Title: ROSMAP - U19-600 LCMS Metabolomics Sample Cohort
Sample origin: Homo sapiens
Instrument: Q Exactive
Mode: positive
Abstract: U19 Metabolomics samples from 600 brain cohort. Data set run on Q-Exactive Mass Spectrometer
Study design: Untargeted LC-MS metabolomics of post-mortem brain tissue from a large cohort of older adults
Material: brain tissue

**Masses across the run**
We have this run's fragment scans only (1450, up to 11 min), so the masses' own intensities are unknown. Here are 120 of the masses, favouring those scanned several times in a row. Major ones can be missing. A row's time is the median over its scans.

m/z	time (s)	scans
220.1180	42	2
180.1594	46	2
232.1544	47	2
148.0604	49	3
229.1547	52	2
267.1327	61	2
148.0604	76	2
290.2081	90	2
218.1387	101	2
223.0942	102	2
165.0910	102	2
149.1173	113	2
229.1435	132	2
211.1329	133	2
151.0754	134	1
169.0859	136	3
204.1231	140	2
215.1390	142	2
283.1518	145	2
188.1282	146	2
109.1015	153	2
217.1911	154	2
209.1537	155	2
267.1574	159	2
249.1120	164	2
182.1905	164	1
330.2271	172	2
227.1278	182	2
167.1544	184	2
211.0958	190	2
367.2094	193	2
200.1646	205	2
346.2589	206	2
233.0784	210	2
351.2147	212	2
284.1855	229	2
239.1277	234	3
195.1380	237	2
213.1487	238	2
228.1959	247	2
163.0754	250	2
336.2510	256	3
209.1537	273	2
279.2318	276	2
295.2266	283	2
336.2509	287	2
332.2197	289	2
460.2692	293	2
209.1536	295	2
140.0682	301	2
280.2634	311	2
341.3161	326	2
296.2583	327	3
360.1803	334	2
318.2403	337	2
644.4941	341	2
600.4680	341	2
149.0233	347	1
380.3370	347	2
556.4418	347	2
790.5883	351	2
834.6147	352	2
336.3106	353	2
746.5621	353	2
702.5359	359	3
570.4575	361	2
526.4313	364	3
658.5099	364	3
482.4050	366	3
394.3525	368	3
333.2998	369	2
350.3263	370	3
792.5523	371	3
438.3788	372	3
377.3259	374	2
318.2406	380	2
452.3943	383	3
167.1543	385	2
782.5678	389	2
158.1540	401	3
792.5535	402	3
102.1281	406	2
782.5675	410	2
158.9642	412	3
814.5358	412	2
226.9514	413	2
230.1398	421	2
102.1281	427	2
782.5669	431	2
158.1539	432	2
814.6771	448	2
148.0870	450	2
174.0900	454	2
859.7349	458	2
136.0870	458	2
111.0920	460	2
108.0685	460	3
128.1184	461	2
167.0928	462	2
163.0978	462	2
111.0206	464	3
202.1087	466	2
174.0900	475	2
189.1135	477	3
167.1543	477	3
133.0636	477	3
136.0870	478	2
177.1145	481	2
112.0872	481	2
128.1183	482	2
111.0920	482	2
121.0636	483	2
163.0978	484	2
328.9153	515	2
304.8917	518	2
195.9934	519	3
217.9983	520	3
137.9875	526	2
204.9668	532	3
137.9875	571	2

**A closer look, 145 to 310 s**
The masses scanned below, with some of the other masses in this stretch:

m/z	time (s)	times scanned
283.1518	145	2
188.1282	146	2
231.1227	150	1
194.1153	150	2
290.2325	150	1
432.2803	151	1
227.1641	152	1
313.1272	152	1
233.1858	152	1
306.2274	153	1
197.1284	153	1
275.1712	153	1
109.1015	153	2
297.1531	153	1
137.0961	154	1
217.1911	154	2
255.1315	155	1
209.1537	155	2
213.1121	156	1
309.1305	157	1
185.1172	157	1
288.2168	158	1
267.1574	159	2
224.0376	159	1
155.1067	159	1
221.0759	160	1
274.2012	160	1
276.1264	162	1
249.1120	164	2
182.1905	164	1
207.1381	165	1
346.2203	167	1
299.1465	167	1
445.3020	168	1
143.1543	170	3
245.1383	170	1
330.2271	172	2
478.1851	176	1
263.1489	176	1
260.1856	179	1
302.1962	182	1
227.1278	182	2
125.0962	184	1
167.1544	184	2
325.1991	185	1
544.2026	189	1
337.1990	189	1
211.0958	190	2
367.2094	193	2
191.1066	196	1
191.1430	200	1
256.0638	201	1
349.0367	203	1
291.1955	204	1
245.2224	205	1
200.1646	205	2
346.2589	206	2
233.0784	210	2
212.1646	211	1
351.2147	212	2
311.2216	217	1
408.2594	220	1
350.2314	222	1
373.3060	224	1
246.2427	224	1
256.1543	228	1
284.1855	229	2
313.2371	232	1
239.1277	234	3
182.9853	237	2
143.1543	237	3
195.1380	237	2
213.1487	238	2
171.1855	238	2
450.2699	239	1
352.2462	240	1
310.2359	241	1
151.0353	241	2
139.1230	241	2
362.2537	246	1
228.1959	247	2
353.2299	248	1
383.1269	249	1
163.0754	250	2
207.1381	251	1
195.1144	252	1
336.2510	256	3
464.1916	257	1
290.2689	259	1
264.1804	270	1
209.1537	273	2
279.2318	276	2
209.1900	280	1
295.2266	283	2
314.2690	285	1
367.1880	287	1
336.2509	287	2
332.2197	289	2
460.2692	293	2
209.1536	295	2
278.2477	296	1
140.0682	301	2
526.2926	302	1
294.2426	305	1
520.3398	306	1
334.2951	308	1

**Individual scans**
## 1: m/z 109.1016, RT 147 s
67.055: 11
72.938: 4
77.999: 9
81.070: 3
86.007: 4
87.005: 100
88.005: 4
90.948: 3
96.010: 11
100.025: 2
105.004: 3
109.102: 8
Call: The ion is C8H13+. This scan alone may not settle the call. Some main peaks are unassigned, so the spectrum may be mixed.

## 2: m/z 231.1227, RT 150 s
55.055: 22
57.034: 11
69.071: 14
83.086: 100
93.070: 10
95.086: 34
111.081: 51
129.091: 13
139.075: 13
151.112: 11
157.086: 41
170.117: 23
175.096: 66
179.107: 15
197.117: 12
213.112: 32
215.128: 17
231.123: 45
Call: Likely formula C11H18O5 ([M+H]+, ion C11H19O5+).
Peak assignments:
  55.055 = C4H7+
  57.034 = C3H5O+
  69.071 = C5H9+
  83.086 = C6H11+
  93.070 = C7H9+
  95.086 = C7H11+
  111.081 = C7H11O+
  129.091 = C7H13O2+
  139.075 = C8H11O2+
  151.112 = C10H15O+
  157.086 = C8H13O3+
  175.096 = C8H15O4+
  213.112 = C11H17O4+
  231.123 = precursor
Possible structures for C11H18O5 [M+H]+ (probability):
  8-(oxiran-2-ylmethoxy)-8-oxooctanoic acid, O=C(O)CCCCCCC(=O)OCC1CO1 28%
  something else 72%

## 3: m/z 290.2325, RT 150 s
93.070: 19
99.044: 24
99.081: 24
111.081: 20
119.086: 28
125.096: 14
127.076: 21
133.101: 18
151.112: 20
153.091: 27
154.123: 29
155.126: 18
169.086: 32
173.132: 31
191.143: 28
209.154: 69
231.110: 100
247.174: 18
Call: Tentative composition C15H32NO4+. This scan alone may not settle the call.
Peak assignments:
  93.070 = C7H9+
  99.044 = C5H7O2+
  99.081 = C6H11O+
  111.081 = C7H11O+
  119.086 = C9H11+
  125.096 = C8H13O+
  127.076 = C7H11O2+
  133.101 = C10H13+
  151.112 = C10H15O+
  153.091 = C9H13O2+
  154.123 = C9H16NO+
  173.132 = C13H17+
  191.143 = C13H19O+
  209.154 = C13H21O2+

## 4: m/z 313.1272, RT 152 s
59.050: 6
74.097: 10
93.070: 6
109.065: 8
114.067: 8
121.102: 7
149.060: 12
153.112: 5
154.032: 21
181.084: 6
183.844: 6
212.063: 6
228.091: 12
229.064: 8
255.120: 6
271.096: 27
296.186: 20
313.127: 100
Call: Neutral losses: C5H8O4 to 181.084. Low-mass fragments fit 121.102 C9H13+, 114.067 C4H8N3O+, 109.065 C7H9O+, 93.070 C7H9+.

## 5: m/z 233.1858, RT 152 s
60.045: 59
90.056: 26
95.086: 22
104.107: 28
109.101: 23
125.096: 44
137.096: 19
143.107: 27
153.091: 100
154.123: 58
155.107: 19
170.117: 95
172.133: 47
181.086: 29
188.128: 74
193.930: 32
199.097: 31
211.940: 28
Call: Tentative composition C11H25N2O3+. This ion alone may not settle the call.
Peak assignments:
  60.045 = C2H6NO+
  90.056 = C3H8NO2+
  95.086 = C7H11+
  104.107 = C5H14NO+
  109.101 = C8H13+
  125.096 = C8H13O+
  137.096 = C9H13O+
  143.107 = C8H15O2+
  154.123 = C9H16NO+
  155.107 = C9H15O2+
  170.117 = C9H16NO2+
  172.133 = C9H18NO2+
  188.128 = C9H18NO3+

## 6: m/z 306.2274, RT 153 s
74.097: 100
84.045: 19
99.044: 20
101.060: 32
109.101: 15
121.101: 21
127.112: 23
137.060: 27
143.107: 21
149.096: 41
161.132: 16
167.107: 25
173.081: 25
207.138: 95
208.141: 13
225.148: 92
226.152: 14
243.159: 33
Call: Tentative composition C15H32NO5+.
Peak assignments:
  99.044 = C5H7O2+
  101.060 = C5H9O2+
  109.101 = C8H13+
  121.101 = C9H13+
  127.112 = C8H15O+
  137.060 = C8H9O2+
  143.107 = C8H15O2+
  149.096 = C10H13O+
  161.132 = C12H17+
  167.107 = C10H15O2+
  207.138 = C13H19O2+
  225.148 = C13H21O3+
  243.159 = C13H23O4+

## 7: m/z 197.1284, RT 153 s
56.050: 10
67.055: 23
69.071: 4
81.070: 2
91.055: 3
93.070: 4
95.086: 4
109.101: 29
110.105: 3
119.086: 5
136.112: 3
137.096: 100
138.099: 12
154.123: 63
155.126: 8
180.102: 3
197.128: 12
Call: Likely formula C10H16N2O2 ([M+H]+, ion C10H17N2O2+).
Peak assignments:
  56.050 = C3H6N+
  67.055 = C5H7+
  95.086 = C7H11+
  109.101 = C8H13+
  119.086 = C9H11+
  137.096 = C9H13O+
  154.123 = C9H16NO+
  197.128 = precursor

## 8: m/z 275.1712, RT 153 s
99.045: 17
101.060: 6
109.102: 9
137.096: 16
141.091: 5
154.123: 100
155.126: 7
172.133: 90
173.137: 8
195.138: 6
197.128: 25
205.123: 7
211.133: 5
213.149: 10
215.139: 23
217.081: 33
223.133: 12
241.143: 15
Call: Low-mass fragments fit 172.133 C9H18NO2+, 154.123 C9H16NO+, 137.096 C9H13O+.

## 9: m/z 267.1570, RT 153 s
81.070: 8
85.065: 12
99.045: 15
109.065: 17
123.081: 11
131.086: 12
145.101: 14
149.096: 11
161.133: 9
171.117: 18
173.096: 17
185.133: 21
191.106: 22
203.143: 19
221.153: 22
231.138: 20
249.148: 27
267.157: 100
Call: Likely formula C13H24O4 ([M+Na]+, ion C13H24NaO4+). This scan alone may not settle the call.
Peak assignments:
  81.070 = C6H9+
  85.065 = C5H9O+
  99.045 = C5H7O2+
  109.065 = C7H9O+
  123.081 = C8H11O+
  131.086 = C10H11+
  145.101 = C11H13+
  149.096 = C10H13O+
  161.133 = C12H17+
  171.117 = C13H15+
  267.157 = precursor

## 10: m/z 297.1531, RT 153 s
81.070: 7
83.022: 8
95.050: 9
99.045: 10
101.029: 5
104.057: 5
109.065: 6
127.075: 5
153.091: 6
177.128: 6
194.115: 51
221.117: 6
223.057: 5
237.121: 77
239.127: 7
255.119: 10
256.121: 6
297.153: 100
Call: Low-mass fragments fit 127.075 C7H11O2+, 109.065 C7H9O+, 99.045 C5H7O2+, 95.050 C6H7O+, 81.070 C6H9+.

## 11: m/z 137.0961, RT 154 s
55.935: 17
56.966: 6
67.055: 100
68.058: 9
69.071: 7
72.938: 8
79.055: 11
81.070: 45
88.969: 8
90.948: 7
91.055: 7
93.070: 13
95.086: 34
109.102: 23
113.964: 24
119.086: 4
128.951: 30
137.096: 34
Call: Likely formula C9H12O ([M+H]+, ion C9H13O+).
Peak assignments:
  67.055 = C5H7+
  69.071 = C5H9+
  79.055 = C6H7+
  81.070 = C6H9+
  91.055 = C7H7+
  93.070 = C7H9+
  95.086 = C7H11+
  109.102 = C8H13+
  119.086 = C9H11+
  137.096 = precursor

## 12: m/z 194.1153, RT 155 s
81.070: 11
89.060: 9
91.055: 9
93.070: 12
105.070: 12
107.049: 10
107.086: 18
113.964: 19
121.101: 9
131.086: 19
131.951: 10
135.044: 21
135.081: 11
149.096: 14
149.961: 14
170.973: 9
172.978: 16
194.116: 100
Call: Low-mass fragments fit 89.060 C4H9O2+, 81.070 C6H9+.

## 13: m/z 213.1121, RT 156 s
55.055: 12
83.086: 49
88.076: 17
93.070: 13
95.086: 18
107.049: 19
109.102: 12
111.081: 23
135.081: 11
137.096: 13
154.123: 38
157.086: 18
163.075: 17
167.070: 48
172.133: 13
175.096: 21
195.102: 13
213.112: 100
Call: Likely formula C11H16O4 ([M+H]+, ion C11H17O4+).
Peak assignments:
  55.055 = C4H7+
  83.086 = C6H11+
  93.070 = C7H9+
  95.086 = C7H11+
  107.049 = C7H7O+
  109.102 = C8H13+
  111.081 = C7H11O+
  135.081 = C9H11O+
  137.096 = C9H13O+
  157.086 = C8H13O3+
  163.075 = C10H11O2+
  167.070 = C9H11O3+
  175.096 = C8H15O4+
  195.102 = C11H15O3+
  213.112 = precursor

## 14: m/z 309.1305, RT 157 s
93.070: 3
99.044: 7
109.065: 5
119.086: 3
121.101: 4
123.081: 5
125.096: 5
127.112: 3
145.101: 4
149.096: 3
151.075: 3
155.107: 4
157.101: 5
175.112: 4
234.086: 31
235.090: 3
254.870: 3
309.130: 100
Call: Likely formula C14H22O6 ([M+Na]+, ion C14H22NaO6+). Likely class: Benzene and substituted derivatives. This scan alone may not settle the call.
Peak assignments:
  93.070 = C7H9+
  99.044 = C5H7O2+
  109.065 = C7H9O+
  119.086 = C9H11+
  121.101 = C9H13+
  123.081 = C8H11O+
  125.096 = C8H13O+
  127.112 = C8H15O+
  145.101 = C11H13+
  149.096 = C10H13O+
  151.075 = C9H11O2+
  155.107 = C9H15O2+
  157.101 = C12H13+
  175.112 = C12H15O+
  234.086 = C11H15NaO4+•
  309.130 = precursor
Possible structures for C14H22O6 [M+Na]+ (probability):
  COc1cc(CCCO)cc(OC)c1OC(CO)CO 31%
  something else 69%

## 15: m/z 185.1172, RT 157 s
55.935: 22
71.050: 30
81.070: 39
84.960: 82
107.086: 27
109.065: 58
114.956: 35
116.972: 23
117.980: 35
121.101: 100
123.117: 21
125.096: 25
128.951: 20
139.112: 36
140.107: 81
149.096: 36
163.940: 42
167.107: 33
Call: Neutral losses: H2O to 167.107, 2 H2O to 149.096, CH2O2 to 139.112, CH2O2 + H2O to 121.101. Low-mass fragments fit 140.107 C8H14NO+, 139.112 C9H15O+, 125.096 C8H13O+, 123.117 C9H15+, 121.101 C9H13+, 109.065 C7H9O+, 107.086 C8H11+, 81.070 C6H9+.

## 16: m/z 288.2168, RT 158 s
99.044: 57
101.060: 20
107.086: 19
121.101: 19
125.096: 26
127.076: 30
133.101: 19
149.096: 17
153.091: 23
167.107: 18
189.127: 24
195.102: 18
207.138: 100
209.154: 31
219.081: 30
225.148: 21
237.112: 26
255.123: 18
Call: Likely formula C15H26O4 ([M+NH4]+, ion C15H30NO4+).
Peak assignments:
  99.044 = C5H7O2+
  101.060 = C5H9O2+
  107.086 = C8H11+
  121.101 = C9H13+
  125.096 = C8H13O+
  127.076 = C7H11O2+
  133.101 = C10H13+
  149.096 = C10H13O+
  153.091 = C9H13O2+
  189.127 = C13H17O+
  207.138 = C13H19O2+
  209.154 = C13H21O2+
  225.148 = C13H21O3+

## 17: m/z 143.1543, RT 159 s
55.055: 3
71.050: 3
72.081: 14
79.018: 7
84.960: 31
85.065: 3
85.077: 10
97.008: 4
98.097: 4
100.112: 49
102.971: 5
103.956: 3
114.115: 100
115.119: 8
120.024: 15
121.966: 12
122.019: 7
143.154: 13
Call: Likely formula C8H18N2 ([M+H]+, ion C8H19N2+).
Peak assignments:
  72.081 = C4H10N+
  85.077 = C4H9N2+
  98.097 = C6H12N+
  100.112 = C6H14N+
  143.154 = precursor

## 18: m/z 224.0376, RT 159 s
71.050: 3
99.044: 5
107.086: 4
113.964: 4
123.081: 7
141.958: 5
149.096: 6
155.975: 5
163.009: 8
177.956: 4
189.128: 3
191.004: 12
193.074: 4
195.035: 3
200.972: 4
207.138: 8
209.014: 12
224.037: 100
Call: Likely formula C10H9NO3S ([M+H]+, ion C10H10NO3S+).
Peak assignments:
  71.050 = C4H7O+
  99.044 = C5H7O2+
  113.964 = C3NO2S+
  163.009 = C8H5NOS+•
  191.004 = C9H5NO2S+•
  195.035 = C9H9NO2S+•
  209.014 = C9H7NO3S+•
  224.037 = precursor

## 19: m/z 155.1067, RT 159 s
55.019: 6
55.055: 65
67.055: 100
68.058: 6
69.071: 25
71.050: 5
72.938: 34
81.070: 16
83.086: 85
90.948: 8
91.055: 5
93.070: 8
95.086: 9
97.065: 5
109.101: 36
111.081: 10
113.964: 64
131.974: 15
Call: Likely formula C9H14O2 ([M+H]+, ion C9H15O2+).
Peak assignments:
  55.019 = C3H3O+
  55.055 = C4H7+
  67.055 = C5H7+
  69.071 = C5H9+
  71.050 = C4H7O+
  81.070 = C6H9+
  83.086 = C6H11+
  91.055 = C7H7+
  93.070 = C7H9+
  95.086 = C7H11+
  97.065 = C6H9O+
  109.101 = C8H13+
  111.081 = C7H11O+

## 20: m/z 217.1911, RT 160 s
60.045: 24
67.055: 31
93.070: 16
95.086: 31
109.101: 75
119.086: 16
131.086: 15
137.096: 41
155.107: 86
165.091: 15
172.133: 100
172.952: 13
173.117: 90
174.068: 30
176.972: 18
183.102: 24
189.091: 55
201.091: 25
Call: Tentative composition C11H25N2O2+. This ion alone may not settle the call. Some main peaks are unassigned, so the spectrum may be mixed.

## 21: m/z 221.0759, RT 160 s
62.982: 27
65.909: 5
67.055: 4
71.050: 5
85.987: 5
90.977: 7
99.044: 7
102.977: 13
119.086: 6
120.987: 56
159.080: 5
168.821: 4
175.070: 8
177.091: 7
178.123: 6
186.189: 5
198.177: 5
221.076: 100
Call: Neutral losses: CH2O2 to 175.070. Low-mass fragments fit 119.086 C9H11+.

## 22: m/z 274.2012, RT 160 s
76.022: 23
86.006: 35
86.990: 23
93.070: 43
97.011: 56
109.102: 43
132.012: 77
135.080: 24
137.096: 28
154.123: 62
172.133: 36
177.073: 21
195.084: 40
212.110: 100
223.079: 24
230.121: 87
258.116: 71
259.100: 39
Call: Tentative composition C14H28NO4+. This scan alone may not settle the call. Some main peaks are unassigned, so the spectrum may be mixed.

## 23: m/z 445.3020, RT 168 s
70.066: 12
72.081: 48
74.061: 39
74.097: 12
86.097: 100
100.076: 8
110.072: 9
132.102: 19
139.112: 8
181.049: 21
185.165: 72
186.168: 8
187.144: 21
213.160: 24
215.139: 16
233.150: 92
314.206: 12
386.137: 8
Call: Likely formula C21H40N4O6 ([M+H]+, ion C21H41N4O6+).
Peak assignments:
  70.066 = C4H8N+
  72.081 = C4H10N+
  74.061 = C3H8NO+
  74.097 = C4H12N+
  86.097 = C5H12N+
  100.076 = C5H10NO+
  110.072 = C5H8N3+
  132.102 = C6H14NO2+
  139.112 = C9H15O+
  181.049 = C9H9O4+
  185.165 = C10H21N2O+
  187.144 = C9H19N2O2+
  213.160 = C11H21N2O2+
  215.139 = C10H19N2O3+
  233.150 = C10H21N2O4+

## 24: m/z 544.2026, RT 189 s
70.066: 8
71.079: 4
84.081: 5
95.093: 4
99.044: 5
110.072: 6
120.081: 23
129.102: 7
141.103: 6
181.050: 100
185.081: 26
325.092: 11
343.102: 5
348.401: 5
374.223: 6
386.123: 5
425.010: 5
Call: The ion is C24H34NO13+. Likely class: Tannins.
Peak assignments:
  99.044 = C5H7O2+
  181.050 = C9H9O4+
  185.081 = C9H13O4+
  325.092 = C15H17O8+
  343.102 = C15H19O9+

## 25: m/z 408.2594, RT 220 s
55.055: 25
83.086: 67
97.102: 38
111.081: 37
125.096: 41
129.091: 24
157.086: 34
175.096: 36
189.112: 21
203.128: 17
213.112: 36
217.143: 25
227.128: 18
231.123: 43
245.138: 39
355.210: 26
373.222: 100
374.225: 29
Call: Likely formula C19H34O8 ([M+NH4]+, ion C19H38NO8+).
Peak assignments:
  55.055 = C4H7+
  83.086 = C6H11+
  97.102 = C7H13+
  111.081 = C7H11O+
  125.096 = C8H13O+
  129.091 = C7H13O2+
  157.086 = C8H13O3+
  175.096 = C8H15O4+
  189.112 = C9H17O4+
  203.128 = C10H19O4+
  213.112 = C11H17O4+
  217.143 = C11H21O4+
  231.123 = C11H19O5+
  245.138 = C12H21O5+
  373.222 = C19H33O7+

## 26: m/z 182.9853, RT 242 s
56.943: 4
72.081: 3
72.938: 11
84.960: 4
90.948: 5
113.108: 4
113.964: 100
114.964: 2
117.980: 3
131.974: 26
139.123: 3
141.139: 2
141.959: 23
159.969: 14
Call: Likely inorganic or metal-containing ion.

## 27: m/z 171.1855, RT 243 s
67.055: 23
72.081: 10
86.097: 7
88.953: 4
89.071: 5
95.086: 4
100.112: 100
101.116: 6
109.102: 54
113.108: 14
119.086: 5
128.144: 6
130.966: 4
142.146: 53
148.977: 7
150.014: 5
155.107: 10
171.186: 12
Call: Likely formula C10H22N2 ([M+H]+, ion C10H23N2+).
Peak assignments:
  67.055 = C5H7+
  72.081 = C4H10N+
  86.097 = C5H12N+
  100.112 = C6H14N+
  113.108 = C6H13N2+
  128.144 = C8H18N+
  171.186 = precursor

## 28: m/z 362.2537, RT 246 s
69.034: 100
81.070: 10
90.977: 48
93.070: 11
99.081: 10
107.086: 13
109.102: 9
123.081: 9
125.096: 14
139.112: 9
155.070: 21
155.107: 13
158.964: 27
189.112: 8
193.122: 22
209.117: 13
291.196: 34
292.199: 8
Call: Likely formula C18H32O6 ([M+NH4]+, ion C18H36NO6+).
Peak assignments:
  69.034 = C4H5O+
  81.070 = C6H9+
  93.070 = C7H9+
  99.081 = C6H11O+
  107.086 = C8H11+
  109.102 = C8H13+
  123.081 = C8H11O+
  125.096 = C8H13O+
  139.112 = C9H15O+
  155.070 = C8H11O3+
  155.107 = C9H15O2+
  189.112 = C9H17O4+
  193.122 = C12H17O2+
  291.196 = C18H27O3+

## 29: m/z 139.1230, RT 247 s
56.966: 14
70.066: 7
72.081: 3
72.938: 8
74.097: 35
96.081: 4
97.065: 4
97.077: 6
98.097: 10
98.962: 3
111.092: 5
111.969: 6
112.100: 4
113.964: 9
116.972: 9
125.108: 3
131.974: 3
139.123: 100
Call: Tentative composition C8H15N2+. The call may need more than this one scan.
Peak assignments:
  70.066 = C4H8N+
  72.081 = C4H10N+
  74.097 = C4H12N+
  96.081 = C6H10N+
  97.077 = C5H9N2+
  98.097 = C6H12N+
  111.092 = C6H11N2+
  125.108 = C7H13N2+
  139.123 = precursor
Possible structures for C8H14N2 [M+H]+ (probability):
  5-methyl-6-propyl-2,3-dihydropyrazine, CCCC1=NCCN=C1C 17%
  something else 83%

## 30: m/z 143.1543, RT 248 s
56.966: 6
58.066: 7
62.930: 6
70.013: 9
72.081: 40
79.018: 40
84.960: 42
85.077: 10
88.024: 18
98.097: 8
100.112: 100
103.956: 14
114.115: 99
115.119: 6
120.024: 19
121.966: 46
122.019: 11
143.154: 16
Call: Likely formula C8H18N2 ([M+H]+, ion C8H19N2+).
Peak assignments:
  58.066 = C3H8N+
  72.081 = C4H10N+
  85.077 = C4H9N2+
  98.097 = C6H12N+
  100.112 = C6H14N+
  143.154 = precursor

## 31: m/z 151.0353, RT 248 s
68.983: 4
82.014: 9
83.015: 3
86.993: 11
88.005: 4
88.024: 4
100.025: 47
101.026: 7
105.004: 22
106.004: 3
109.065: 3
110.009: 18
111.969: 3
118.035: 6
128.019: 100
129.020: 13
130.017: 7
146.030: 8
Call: Reads as magnesium adduct ion (MgC5H7N2O2+).

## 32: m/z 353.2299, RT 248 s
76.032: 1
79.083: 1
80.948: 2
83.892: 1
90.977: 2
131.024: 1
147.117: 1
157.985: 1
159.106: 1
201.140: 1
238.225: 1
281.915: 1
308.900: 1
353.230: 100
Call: The ion is C18H34NaO5+. This ion alone may not settle the call.

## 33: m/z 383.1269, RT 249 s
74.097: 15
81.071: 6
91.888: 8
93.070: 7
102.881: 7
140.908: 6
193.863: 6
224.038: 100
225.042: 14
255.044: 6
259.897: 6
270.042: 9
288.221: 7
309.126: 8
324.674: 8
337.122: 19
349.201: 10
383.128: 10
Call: Neutral losses: CH2O2 to 337.122. Low-mass fragments fit 93.070 C7H9+.

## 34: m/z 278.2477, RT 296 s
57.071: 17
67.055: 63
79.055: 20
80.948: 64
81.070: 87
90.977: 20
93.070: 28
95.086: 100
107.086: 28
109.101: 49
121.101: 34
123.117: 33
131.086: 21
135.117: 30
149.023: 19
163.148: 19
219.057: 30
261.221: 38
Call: The ion is C18H32NO+.
Peak assignments:
  57.071 = C4H9+
  67.055 = C5H7+
  79.055 = C6H7+
  81.070 = C6H9+
  93.070 = C7H9+
  95.086 = C7H11+
  107.086 = C8H11+
  109.101 = C8H13+
  121.101 = C9H13+
  123.117 = C9H15+
  131.086 = C10H11+
  135.117 = C10H15+
  163.148 = C12H19+
  261.221 = C18H29O+

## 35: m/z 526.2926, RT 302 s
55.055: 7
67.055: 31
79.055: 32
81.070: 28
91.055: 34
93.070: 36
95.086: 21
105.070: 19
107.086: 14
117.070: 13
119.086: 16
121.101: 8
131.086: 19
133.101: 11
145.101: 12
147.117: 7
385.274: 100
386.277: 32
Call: LPE 22:6, C27H44NO7P, [M+H]+; lysophosphatidylethanolamine by its class-specific fragments. The chain is known only by its carbons and double bonds.
Peak assignments:
  55.055 = C4H7+
  67.055 = C5H7+
  79.055 = C6H7+
  81.070 = C6H9+
  91.055 = C7H7+
  93.070 = C7H9+
  95.086 = C7H11+
  105.070 = C8H9+
  107.086 = C8H11+
  117.070 = C9H9+
  119.086 = C9H11+
  121.101 = C9H13+
  131.086 = C10H11+
  133.101 = C10H13+
  145.101 = C11H13+
  147.117 = C11H15+
  385.274 = C25H37O3+

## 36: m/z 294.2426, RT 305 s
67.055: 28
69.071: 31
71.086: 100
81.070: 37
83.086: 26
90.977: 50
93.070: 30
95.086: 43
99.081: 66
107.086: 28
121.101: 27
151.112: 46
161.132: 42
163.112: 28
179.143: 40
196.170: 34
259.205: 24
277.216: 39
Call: The ion is C18H32NO2+.
Peak assignments:
  67.055 = C5H7+
  69.071 = C5H9+
  71.086 = C5H11+
  81.070 = C6H9+
  83.086 = C6H11+
  93.070 = C7H9+
  95.086 = C7H11+
  99.081 = C6H11O+
  107.086 = C8H11+
  121.101 = C9H13+
  151.112 = C10H15O+
  161.132 = C12H17+
  163.112 = C11H15O+
  179.143 = C12H19O+
  196.170 = C12H22NO+
  259.205 = C18H27O+
  277.216 = C18H29O2+

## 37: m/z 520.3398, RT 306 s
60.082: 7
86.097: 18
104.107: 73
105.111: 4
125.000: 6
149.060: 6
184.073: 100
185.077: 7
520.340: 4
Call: lysophosphatidylcholine; LPC 18:2; C26H50NO7P; [M+H]+.
Peak assignments:
  60.082 = C3H10N+
  86.097 = C5H12N+
  104.107 = C5H14NO+
  125.000 = C2H6O4P+
  149.060 = C9H9O2+
  184.073 = C5H15NO4P+
  520.340 = precursor

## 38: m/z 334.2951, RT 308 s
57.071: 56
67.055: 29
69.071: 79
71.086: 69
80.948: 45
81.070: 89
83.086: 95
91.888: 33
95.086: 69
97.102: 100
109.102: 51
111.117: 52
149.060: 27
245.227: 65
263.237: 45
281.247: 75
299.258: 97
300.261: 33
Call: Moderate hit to 9,10-Dihydroxystearic acid, CCCCCCCCC(O)C(O)CCCCCCCC(=O)O; C18H36O4 as [M+NH4]+. The formula is firmer than the structure. Chain, branch and double-bond positions are not determined.
Peak assignments:
  57.071 = C4H9+
  67.055 = C5H7+
  69.071 = C5H9+
  71.086 = C5H11+
  81.070 = C6H9+
  83.086 = C6H11+
  95.086 = C7H11+
  97.102 = C7H13+
  109.102 = C8H13+
  245.227 = C18H29+
  263.237 = C18H31O+
  281.247 = C18H33O2+
  299.258 = C18H35O3+

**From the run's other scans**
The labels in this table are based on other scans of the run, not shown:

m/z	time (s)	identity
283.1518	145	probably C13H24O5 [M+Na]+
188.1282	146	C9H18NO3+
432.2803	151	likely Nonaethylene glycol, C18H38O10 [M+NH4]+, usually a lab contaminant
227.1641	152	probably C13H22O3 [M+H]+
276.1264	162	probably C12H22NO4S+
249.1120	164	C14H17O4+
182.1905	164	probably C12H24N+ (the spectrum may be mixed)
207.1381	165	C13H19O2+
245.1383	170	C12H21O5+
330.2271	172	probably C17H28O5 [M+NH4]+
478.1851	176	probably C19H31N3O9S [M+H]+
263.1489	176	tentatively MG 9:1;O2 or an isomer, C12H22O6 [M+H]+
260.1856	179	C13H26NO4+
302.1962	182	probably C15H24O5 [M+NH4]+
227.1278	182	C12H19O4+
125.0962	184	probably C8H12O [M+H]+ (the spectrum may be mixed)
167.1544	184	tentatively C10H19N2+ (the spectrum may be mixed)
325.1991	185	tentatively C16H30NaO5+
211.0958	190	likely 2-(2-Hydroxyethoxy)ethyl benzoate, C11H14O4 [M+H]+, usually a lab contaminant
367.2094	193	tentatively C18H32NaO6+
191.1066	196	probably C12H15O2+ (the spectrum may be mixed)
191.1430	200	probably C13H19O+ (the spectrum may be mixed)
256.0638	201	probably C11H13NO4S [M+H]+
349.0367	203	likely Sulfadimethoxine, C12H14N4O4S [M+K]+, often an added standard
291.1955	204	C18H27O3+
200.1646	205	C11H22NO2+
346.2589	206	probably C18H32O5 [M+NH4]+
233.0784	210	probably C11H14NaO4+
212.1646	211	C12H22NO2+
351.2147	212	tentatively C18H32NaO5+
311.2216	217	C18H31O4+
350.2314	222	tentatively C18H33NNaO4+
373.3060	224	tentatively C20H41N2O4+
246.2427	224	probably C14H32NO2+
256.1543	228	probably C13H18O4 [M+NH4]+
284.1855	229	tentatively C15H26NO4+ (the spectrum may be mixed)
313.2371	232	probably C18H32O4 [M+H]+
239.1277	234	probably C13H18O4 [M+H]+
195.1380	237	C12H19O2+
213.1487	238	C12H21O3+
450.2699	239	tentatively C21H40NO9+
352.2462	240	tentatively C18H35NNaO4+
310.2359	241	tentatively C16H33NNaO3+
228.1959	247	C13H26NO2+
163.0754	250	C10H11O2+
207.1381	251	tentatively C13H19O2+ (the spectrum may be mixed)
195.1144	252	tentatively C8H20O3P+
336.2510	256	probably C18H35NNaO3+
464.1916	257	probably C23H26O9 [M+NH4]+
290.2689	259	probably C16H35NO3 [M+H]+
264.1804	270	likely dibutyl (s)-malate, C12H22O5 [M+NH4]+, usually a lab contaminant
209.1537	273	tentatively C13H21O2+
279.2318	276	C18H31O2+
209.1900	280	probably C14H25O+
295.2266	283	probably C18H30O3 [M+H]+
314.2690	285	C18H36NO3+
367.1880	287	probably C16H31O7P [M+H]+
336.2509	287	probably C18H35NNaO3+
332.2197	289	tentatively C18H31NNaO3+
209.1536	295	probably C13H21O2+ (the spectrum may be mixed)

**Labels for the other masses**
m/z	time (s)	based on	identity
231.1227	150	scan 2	probably C11H18O5 [M+H]+
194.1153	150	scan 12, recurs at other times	not assigned (perhaps background, or a peak's tail)
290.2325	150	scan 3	tentatively C15H32NO4+
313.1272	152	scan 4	not assigned
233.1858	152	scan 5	tentatively C11H25N2O3+
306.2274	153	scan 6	tentatively C15H32NO5+
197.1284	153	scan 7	probably C10H16N2O2 [M+H]+
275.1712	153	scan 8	not assigned
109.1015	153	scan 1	probably C8H13+ (the spectrum may be mixed)
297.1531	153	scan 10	not assigned
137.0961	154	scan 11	probably C9H12O [M+H]+
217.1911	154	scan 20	tentatively C11H25N2O2+ (the spectrum may be mixed)
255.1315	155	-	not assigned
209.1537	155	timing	probably [M+H-H2O]+ of the molecule that gives 227.1641 (C13H22O3)
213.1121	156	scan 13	probably C11H16O4 [M+H]+
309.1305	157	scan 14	probably C14H22O6 [M+Na]+
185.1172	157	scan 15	not assigned
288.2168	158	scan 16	probably C15H26O4 [M+NH4]+
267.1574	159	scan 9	probably C13H24O4 [M+Na]+
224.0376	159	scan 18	probably C10H9NO3S [M+H]+
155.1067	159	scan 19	probably C9H14O2 [M+H]+
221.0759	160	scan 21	not assigned
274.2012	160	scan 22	tentatively C14H28NO4+ (the spectrum may be mixed)
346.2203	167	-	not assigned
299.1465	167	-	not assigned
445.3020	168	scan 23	probably C21H40N4O6 [M+H]+
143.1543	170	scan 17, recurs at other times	probably C8H18N2 [M+H]+ (perhaps background, or a peak's tail)
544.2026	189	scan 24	C24H34NO13+
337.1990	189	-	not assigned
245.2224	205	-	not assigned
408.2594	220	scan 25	probably C19H34O8 [M+NH4]+
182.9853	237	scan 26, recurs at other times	probably an inorganic or metal-containing ion (perhaps background, or a peak's tail)
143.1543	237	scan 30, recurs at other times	probably C8H18N2 [M+H]+ (perhaps background, or a peak's tail)
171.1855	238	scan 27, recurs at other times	probably C10H22N2 [M+H]+ (perhaps background, or a peak's tail)
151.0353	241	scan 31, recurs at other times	probably a magnesium adduct ion (perhaps background, or a peak's tail)
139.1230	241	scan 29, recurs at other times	tentatively C8H15N2+ (perhaps background, or a peak's tail)
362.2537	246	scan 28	probably C18H32O6 [M+NH4]+
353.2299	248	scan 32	probably C18H34NaO5+
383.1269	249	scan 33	not assigned
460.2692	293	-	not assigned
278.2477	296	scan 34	C18H32NO+
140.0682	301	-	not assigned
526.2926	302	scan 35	LPE 22:6, C27H44NO7P [M+H]+
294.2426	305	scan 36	C18H32NO2+
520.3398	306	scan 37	LPC 18:2, C26H50NO7P [M+H]+
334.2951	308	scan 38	tentatively 9,10-Dihydroxystearic acid or an isomer, C18H36O4 [M+NH4]+

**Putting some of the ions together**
- At 152 s, 2 masses probably come from one molecule, C13H22O3: 227.1641 [M+H]+ and 209.1537 [M+H-H2O]+.